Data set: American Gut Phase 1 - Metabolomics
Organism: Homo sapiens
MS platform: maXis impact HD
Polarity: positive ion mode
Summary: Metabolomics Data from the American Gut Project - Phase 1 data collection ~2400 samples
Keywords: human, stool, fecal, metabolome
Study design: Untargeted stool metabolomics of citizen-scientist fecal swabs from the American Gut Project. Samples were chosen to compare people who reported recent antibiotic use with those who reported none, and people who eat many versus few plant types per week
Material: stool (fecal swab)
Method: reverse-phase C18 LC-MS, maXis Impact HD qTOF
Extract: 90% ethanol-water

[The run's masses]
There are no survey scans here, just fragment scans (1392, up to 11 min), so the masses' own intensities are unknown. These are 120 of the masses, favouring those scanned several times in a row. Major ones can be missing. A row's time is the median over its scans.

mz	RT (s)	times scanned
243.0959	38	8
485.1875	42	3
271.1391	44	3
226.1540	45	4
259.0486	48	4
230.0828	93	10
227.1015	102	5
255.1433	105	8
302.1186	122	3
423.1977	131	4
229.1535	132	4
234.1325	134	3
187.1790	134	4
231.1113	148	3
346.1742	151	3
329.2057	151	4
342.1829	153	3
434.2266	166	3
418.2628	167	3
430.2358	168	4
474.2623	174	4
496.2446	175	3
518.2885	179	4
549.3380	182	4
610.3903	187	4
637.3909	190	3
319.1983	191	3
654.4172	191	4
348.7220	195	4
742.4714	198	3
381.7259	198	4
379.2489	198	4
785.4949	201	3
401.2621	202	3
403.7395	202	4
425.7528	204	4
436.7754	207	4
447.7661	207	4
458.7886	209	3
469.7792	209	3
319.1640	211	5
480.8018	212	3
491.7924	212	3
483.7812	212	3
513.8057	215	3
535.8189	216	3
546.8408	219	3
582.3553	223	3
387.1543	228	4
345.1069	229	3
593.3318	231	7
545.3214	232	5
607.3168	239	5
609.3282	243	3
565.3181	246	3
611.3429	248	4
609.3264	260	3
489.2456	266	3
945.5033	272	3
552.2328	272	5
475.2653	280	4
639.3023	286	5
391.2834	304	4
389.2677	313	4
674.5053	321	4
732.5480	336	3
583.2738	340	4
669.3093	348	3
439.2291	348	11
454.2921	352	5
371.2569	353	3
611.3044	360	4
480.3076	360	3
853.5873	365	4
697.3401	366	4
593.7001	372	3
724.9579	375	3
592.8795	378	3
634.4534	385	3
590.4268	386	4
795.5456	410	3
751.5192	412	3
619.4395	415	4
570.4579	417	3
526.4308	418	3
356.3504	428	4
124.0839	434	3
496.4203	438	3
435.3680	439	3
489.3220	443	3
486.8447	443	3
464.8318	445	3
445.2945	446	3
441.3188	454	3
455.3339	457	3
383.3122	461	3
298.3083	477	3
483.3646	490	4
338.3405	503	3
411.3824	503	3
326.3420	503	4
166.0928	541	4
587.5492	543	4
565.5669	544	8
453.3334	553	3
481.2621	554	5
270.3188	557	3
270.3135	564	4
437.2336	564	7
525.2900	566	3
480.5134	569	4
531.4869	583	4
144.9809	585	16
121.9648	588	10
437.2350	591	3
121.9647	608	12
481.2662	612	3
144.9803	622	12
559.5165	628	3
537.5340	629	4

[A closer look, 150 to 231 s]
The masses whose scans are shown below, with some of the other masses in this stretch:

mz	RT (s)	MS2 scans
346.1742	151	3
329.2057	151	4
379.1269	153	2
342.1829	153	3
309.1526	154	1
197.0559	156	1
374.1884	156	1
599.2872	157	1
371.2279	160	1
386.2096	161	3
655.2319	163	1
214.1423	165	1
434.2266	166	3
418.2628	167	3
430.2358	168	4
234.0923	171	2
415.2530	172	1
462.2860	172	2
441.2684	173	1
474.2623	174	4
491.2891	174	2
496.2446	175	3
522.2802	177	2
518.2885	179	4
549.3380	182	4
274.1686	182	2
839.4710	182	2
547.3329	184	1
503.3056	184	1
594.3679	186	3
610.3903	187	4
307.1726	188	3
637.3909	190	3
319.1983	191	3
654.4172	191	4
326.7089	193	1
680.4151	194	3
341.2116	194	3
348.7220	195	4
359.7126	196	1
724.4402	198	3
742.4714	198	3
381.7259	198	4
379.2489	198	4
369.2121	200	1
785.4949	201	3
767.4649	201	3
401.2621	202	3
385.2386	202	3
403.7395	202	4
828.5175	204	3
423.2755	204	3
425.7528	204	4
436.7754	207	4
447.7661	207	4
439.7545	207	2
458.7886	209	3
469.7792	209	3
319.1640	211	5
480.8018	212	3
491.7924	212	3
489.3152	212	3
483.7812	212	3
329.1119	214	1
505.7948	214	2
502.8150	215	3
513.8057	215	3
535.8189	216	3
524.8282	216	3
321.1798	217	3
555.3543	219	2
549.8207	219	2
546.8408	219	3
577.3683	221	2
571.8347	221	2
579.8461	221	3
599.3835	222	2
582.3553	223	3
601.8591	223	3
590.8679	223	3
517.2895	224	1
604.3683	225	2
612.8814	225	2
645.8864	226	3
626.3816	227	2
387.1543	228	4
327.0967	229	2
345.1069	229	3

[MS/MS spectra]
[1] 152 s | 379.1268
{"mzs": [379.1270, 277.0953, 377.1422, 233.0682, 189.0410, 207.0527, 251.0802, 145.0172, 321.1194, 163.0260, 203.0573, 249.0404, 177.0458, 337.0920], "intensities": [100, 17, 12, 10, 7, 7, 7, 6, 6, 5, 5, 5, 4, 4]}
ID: Losses from the precursor: C6H10O4 to 233.0682. Formula: undetermined. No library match.

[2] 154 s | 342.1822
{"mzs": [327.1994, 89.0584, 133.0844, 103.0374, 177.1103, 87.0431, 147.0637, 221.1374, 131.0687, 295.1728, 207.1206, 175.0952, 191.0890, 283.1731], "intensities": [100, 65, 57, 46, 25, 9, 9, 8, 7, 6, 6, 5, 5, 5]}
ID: Reads as magnesium adduct ion (MgC18H28N3S+).

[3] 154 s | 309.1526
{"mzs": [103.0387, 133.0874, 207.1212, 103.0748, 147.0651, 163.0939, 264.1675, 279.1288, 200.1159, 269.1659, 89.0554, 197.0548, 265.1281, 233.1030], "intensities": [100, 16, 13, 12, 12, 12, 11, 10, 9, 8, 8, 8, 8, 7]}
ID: Best ion formula, uncertain: C13H25O8+. This scan alone may not settle the call.
Assigned peaks:
  103.0387 C4H7O3+
  103.0748 C5H11O2+
  147.0651 C6H11O4+
  207.1212 C9H19O5+
  265.1281 C11H21O7+ (C2H4O lost)

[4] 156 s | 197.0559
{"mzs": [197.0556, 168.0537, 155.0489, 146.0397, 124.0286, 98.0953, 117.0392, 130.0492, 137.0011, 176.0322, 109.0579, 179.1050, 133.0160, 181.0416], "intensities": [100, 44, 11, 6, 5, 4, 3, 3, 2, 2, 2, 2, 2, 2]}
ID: Fragments with one fitting formula: 130.0492 C5H8NO3+. Candidate ion formulas, none certain: C8H9N2O4+ 0.22. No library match.

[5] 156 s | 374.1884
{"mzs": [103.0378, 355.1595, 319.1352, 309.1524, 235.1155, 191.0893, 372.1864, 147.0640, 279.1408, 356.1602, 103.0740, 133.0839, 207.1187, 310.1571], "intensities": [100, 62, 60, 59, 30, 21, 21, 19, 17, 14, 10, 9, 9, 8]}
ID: Fragments with one fitting formula: 103.0378 C4H7O3+. Formula: undetermined. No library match.

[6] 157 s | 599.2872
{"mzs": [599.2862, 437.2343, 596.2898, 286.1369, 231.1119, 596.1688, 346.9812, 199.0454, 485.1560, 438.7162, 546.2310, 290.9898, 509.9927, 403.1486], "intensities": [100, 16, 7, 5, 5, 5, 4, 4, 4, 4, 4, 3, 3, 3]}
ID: Best ion formula, uncertain: C24H48NaO15+. Another ion of the same compound would help confirm this.

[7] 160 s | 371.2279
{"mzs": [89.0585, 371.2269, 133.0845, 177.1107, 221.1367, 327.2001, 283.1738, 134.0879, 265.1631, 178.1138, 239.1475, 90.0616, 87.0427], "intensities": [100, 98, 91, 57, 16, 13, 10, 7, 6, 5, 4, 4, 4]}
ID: Composition C16H35O9+; not identified further. This scan alone may not settle the call.

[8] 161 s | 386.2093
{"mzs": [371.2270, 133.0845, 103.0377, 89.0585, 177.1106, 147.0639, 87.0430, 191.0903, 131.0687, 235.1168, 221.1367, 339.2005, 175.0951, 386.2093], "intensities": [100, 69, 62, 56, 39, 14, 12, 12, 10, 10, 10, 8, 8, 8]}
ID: Reads as magnesium adduct ion (MgC13H34N2O9+).

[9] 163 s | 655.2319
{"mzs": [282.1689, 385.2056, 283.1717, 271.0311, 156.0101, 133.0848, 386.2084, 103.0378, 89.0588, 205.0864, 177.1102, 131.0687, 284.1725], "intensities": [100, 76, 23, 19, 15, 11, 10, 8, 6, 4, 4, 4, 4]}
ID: Fragments with one fitting formula: 103.0378 C4H7O3+, 89.0588 C4H9O2+. Formula: undetermined. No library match.

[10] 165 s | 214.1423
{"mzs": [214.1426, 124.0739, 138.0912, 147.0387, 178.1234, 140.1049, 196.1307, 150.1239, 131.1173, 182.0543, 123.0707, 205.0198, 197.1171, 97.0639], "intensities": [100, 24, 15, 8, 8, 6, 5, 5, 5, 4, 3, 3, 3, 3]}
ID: Composition C11H20NO3+; not identified further. This scan alone may not settle the call.

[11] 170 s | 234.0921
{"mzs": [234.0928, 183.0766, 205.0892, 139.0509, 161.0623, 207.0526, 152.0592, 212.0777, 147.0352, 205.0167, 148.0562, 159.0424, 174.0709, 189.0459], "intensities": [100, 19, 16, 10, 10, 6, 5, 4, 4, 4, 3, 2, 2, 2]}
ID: Losses from the precursor: C2H4O2 to 174.0709. Formula: undetermined. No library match.

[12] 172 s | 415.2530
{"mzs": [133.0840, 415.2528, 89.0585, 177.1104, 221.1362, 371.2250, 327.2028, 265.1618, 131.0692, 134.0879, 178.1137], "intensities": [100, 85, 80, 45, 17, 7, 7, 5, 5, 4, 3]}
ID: Composition C18H39O10+; not identified further. This scan alone may not settle the call.

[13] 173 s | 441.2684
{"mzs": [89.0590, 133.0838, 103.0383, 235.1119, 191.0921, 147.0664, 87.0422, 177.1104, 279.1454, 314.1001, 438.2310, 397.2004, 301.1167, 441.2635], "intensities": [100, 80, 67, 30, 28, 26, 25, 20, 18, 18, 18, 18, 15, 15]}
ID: Best ion formula, uncertain: C20H41O10+.

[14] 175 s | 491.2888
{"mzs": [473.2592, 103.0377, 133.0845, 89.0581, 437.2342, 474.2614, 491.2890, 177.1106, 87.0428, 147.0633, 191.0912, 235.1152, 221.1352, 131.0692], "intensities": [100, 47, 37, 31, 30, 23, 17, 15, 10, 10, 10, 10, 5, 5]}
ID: Best ion formula, uncertain: C28H44O5P+. The call may need more than this one scan.

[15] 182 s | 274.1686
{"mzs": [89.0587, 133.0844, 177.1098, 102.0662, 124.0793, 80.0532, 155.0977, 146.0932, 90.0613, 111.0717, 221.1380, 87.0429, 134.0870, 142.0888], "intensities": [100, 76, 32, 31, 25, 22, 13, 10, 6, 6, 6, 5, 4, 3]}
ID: Formula: undetermined. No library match.

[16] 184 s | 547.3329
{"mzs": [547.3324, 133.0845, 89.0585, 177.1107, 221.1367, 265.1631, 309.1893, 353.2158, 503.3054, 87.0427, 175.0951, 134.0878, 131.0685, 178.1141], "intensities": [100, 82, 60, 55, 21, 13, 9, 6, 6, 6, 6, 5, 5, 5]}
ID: Composition C24H51O13+; not identified further.

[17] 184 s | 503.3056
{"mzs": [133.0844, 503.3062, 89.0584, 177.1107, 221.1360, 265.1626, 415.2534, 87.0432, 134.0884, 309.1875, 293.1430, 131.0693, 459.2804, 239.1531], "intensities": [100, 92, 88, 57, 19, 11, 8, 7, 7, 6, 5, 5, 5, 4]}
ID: Best ion formula, uncertain: C22H47O12+. Possibly formed in the source.

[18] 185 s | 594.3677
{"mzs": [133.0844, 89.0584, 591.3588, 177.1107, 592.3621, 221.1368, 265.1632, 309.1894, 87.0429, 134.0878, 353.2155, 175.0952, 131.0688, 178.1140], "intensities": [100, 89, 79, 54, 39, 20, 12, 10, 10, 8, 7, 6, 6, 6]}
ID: Best ion formula, uncertain: C25H56NO14+. This scan alone may not settle the call. Much of the strong signal is not assigned to this ion.

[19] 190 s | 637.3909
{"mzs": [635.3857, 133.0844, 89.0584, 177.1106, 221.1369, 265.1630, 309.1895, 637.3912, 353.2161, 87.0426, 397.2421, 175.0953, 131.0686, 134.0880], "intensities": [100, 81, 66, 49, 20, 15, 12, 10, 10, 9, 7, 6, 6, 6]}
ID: Best ion formula, uncertain: C28H59O15+. What was isolated is the M+2 isotope of that ion.

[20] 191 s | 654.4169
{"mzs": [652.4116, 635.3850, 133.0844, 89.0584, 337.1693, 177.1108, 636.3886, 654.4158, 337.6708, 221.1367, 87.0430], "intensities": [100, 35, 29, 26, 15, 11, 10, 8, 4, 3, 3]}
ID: [M+NH4]+ of C28H58O15; best candidate, uncertain: HO-PEG14-OH, OCCOCCOCCOCCOCCOCCOCCOCCOCCOCCOCCOCCOCCOCCO. What was isolated is the M+2 isotope of that ion.

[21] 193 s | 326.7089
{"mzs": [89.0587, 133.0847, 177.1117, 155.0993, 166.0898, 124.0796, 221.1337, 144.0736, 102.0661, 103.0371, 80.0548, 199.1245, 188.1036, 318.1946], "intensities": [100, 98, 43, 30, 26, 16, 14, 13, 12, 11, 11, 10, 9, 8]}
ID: Fragments with one fitting formula: 89.0587 C4H9O2+. Formula: undetermined. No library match.

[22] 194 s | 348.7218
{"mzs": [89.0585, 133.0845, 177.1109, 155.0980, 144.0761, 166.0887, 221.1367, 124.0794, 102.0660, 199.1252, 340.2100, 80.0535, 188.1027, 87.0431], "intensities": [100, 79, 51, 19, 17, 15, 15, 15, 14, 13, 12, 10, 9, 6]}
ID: Fragments with one fitting formula: 144.0761 C5H10N3O2+, 87.0431 C4H7O2+. Formula: undetermined. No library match.

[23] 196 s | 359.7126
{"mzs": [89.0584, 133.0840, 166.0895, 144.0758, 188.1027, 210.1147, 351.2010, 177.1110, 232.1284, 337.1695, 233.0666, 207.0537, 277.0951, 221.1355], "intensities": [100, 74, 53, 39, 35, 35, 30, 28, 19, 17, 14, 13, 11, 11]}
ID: Fragments with one fitting formula: 144.0758 C5H10N3O2+. Formula: undetermined. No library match.

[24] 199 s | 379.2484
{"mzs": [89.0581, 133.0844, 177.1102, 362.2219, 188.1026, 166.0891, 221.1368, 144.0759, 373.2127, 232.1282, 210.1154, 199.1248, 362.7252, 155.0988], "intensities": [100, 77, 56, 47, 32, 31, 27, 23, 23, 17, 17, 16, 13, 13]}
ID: Best ion formula, uncertain: C22H35O5+. This scan alone may not settle the call. Much of the strong signal is not assigned to this ion.

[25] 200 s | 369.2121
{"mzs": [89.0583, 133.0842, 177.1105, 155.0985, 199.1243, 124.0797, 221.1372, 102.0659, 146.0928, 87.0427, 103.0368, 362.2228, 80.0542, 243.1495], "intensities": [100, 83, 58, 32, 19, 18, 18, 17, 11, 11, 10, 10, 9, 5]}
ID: Reads as magnesium adduct ion (MgC15H36NO5Cl+).

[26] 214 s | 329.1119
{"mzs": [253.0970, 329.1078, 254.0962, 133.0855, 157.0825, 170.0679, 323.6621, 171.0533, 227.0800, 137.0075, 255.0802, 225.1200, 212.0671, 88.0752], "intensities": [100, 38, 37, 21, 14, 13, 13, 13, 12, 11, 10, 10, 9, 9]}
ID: Fragments with one fitting formula: 88.0752 C4H10NO+. Formula: undetermined. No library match.

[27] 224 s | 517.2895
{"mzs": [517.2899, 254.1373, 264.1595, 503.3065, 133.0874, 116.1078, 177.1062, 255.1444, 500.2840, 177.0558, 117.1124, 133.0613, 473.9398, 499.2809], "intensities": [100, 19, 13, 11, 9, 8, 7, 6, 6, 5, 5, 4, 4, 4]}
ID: Fragments with one fitting formula: 117.1124 C4H13N4+, 116.1078 C6H14NO+. Formula: undetermined. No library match.

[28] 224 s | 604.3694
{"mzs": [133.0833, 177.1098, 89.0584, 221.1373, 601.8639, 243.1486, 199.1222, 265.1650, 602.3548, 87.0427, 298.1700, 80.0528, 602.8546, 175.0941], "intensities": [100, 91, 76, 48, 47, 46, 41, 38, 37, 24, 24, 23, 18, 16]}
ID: Best ion formula, uncertain: C30H54NO11+. This scan alone may not settle the call.

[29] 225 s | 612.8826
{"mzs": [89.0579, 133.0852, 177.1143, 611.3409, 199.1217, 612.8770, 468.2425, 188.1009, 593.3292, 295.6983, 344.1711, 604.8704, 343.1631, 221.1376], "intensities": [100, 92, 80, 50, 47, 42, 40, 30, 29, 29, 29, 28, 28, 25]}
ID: Formula: undetermined. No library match.

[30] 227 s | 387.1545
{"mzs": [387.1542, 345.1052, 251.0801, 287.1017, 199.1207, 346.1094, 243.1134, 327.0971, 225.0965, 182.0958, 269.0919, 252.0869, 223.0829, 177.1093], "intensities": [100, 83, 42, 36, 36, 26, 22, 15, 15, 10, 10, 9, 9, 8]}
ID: Ion C20H23N2O6+, likely [M+H]+ of C20H22N2O6; structure open. Class: Benzene and substituted derivatives.
Assigned peaks:
  182.0958 C13H12N+
  223.0829 C11H13NO4+•
  243.1134 C14H15N2O2+
  251.0801 C15H11N2O2+
  252.0869 C12H14NO5+
  269.0919 C15H13N2O3+
  287.1017 C15H15N2O4+
  327.0971 C17H15N2O5+ (C3H8O lost)
  387.1542 C20H23N2O6+ (precursor)

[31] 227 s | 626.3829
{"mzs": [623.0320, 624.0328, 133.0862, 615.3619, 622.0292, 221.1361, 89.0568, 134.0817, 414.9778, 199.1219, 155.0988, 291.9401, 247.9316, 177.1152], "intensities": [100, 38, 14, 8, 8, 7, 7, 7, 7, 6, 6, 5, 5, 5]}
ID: Fragments with one fitting formula: 134.0817 C5H12NO3+, 133.0862 C6H13O3+. Formula: undetermined. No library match.

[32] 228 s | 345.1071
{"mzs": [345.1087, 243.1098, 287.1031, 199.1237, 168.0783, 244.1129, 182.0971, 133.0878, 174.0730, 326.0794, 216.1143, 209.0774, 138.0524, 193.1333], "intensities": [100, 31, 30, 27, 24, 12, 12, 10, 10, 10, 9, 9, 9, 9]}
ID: Formula: undetermined. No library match.

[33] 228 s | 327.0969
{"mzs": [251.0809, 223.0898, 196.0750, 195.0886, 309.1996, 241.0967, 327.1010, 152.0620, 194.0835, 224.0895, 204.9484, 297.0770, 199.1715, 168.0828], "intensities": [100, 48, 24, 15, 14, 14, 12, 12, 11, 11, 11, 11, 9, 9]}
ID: Losses from the precursor: C3H2O3 to 241.0967. Formula: undetermined. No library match.

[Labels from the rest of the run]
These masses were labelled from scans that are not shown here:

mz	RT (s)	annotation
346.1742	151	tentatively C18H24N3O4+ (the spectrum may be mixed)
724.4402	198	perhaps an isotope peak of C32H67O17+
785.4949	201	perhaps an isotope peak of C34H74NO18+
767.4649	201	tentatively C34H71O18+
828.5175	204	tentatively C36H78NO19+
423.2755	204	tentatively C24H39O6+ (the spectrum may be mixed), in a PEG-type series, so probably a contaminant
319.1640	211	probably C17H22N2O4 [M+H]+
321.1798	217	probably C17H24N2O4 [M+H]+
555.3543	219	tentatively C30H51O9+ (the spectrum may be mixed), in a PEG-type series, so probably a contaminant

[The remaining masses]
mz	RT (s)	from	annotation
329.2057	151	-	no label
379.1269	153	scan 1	no label
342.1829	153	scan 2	probably a magnesium adduct ion, in a PEG-type series, so probably a contaminant
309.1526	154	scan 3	tentatively C13H25O8+
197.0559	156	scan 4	no label
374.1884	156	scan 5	no label
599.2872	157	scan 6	tentatively C24H48NaO15+
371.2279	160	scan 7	probably C16H35O9+
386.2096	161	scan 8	probably a magnesium adduct ion, in a PEG-type series, so probably a contaminant
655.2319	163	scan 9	no label
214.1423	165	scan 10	probably C11H20NO3+
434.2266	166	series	likely a PEG-type polymer or detergent, one of a series with steps of C2H4O
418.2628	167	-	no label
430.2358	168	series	likely a PEG-type polymer or detergent, one of a series with steps of C2H4O
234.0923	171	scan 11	no label
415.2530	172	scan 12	probably C18H39O10+
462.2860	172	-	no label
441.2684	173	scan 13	tentatively C20H41O10+
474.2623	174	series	likely a PEG-type polymer or detergent, one of a series with steps of C2H4O
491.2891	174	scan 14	tentatively C28H44O5P+
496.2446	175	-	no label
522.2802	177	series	likely a PEG-type polymer or detergent, one of a series with steps of C2H4O
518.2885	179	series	likely a PEG-type polymer or detergent, one of a series with steps of C2H4O
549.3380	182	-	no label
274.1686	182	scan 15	no label
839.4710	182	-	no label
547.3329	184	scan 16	probably C24H51O13+
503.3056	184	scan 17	tentatively C22H47O12+
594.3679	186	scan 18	tentatively C25H56NO14+ (the spectrum may be mixed)
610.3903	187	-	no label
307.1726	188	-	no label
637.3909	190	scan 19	perhaps an isotope peak of C28H59O15+
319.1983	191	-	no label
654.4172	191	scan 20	perhaps an isotope peak of C28H62NO15+
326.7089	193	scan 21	no label
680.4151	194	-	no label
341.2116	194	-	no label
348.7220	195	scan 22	no label
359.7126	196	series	likely a PEG-type polymer or detergent, one of a series with steps of C2H4O
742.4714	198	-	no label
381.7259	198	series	likely a PEG-type polymer or detergent, one of a series with steps of C2H4O
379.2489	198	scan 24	tentatively C22H35O5+ (the spectrum may be mixed), in a PEG-type series, so probably a contaminant
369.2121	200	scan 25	probably a magnesium adduct ion
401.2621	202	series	likely a PEG-type polymer or detergent, one of a series with steps of C2H4O
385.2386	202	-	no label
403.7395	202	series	likely a PEG-type polymer or detergent, one of a series with steps of C2H4O
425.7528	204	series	likely a PEG-type polymer or detergent, one of a series with steps of C2H4O
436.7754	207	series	likely a PEG-type polymer or detergent, one of a series with steps of C2H4O
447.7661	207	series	likely a PEG-type polymer or detergent, one of a series with steps of C2H4O
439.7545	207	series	likely a PEG-type polymer or detergent, one of a series with steps of C2H4O
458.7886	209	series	likely a PEG-type polymer or detergent, one of a series with steps of C2H4O
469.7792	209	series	likely a PEG-type polymer or detergent, one of a series with steps of C2H4O
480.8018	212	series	likely a PEG-type polymer or detergent, one of a series with steps of C2H4O
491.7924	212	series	likely a PEG-type polymer or detergent, one of a series with steps of C2H4O
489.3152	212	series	likely a PEG-type polymer or detergent, one of a series with steps of C2H4O
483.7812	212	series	likely a PEG-type polymer or detergent, one of a series with steps of C2H4O
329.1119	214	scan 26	no label
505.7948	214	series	likely a PEG-type polymer or detergent, one of a series with steps of C2H4O
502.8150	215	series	likely a PEG-type polymer or detergent, one of a series with steps of C2H4O
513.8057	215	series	likely a PEG-type polymer or detergent, one of a series with steps of C2H4O
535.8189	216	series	likely a PEG-type polymer or detergent, one of a series with steps of C2H4O
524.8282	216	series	likely a PEG-type polymer or detergent, one of a series with steps of C2H4O
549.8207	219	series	likely a PEG-type polymer or detergent, one of a series with steps of C2H4O
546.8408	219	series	likely a PEG-type polymer or detergent, one of a series with steps of C2H4O
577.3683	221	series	likely a PEG-type polymer or detergent, one of a series with steps of C2H4O
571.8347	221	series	likely a PEG-type polymer or detergent, one of a series with steps of C2H4O
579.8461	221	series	likely a PEG-type polymer or detergent, one of a series with steps of C2H4O
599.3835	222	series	likely a PEG-type polymer or detergent, one of a series with steps of C2H4O
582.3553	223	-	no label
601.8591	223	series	likely a PEG-type polymer or detergent, one of a series with steps of C2H4O
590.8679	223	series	likely a PEG-type polymer or detergent, one of a series with steps of C2H4O
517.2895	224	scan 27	no label
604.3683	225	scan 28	tentatively C30H54NO11+
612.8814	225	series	likely a PEG-type polymer or detergent, one of a series with steps of C2H4O
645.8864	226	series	likely a PEG-type polymer or detergent, one of a series with steps of C2H4O
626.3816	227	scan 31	no label
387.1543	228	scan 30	probably C20H22N2O6 [M+H]+
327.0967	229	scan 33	no label
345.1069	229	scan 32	no label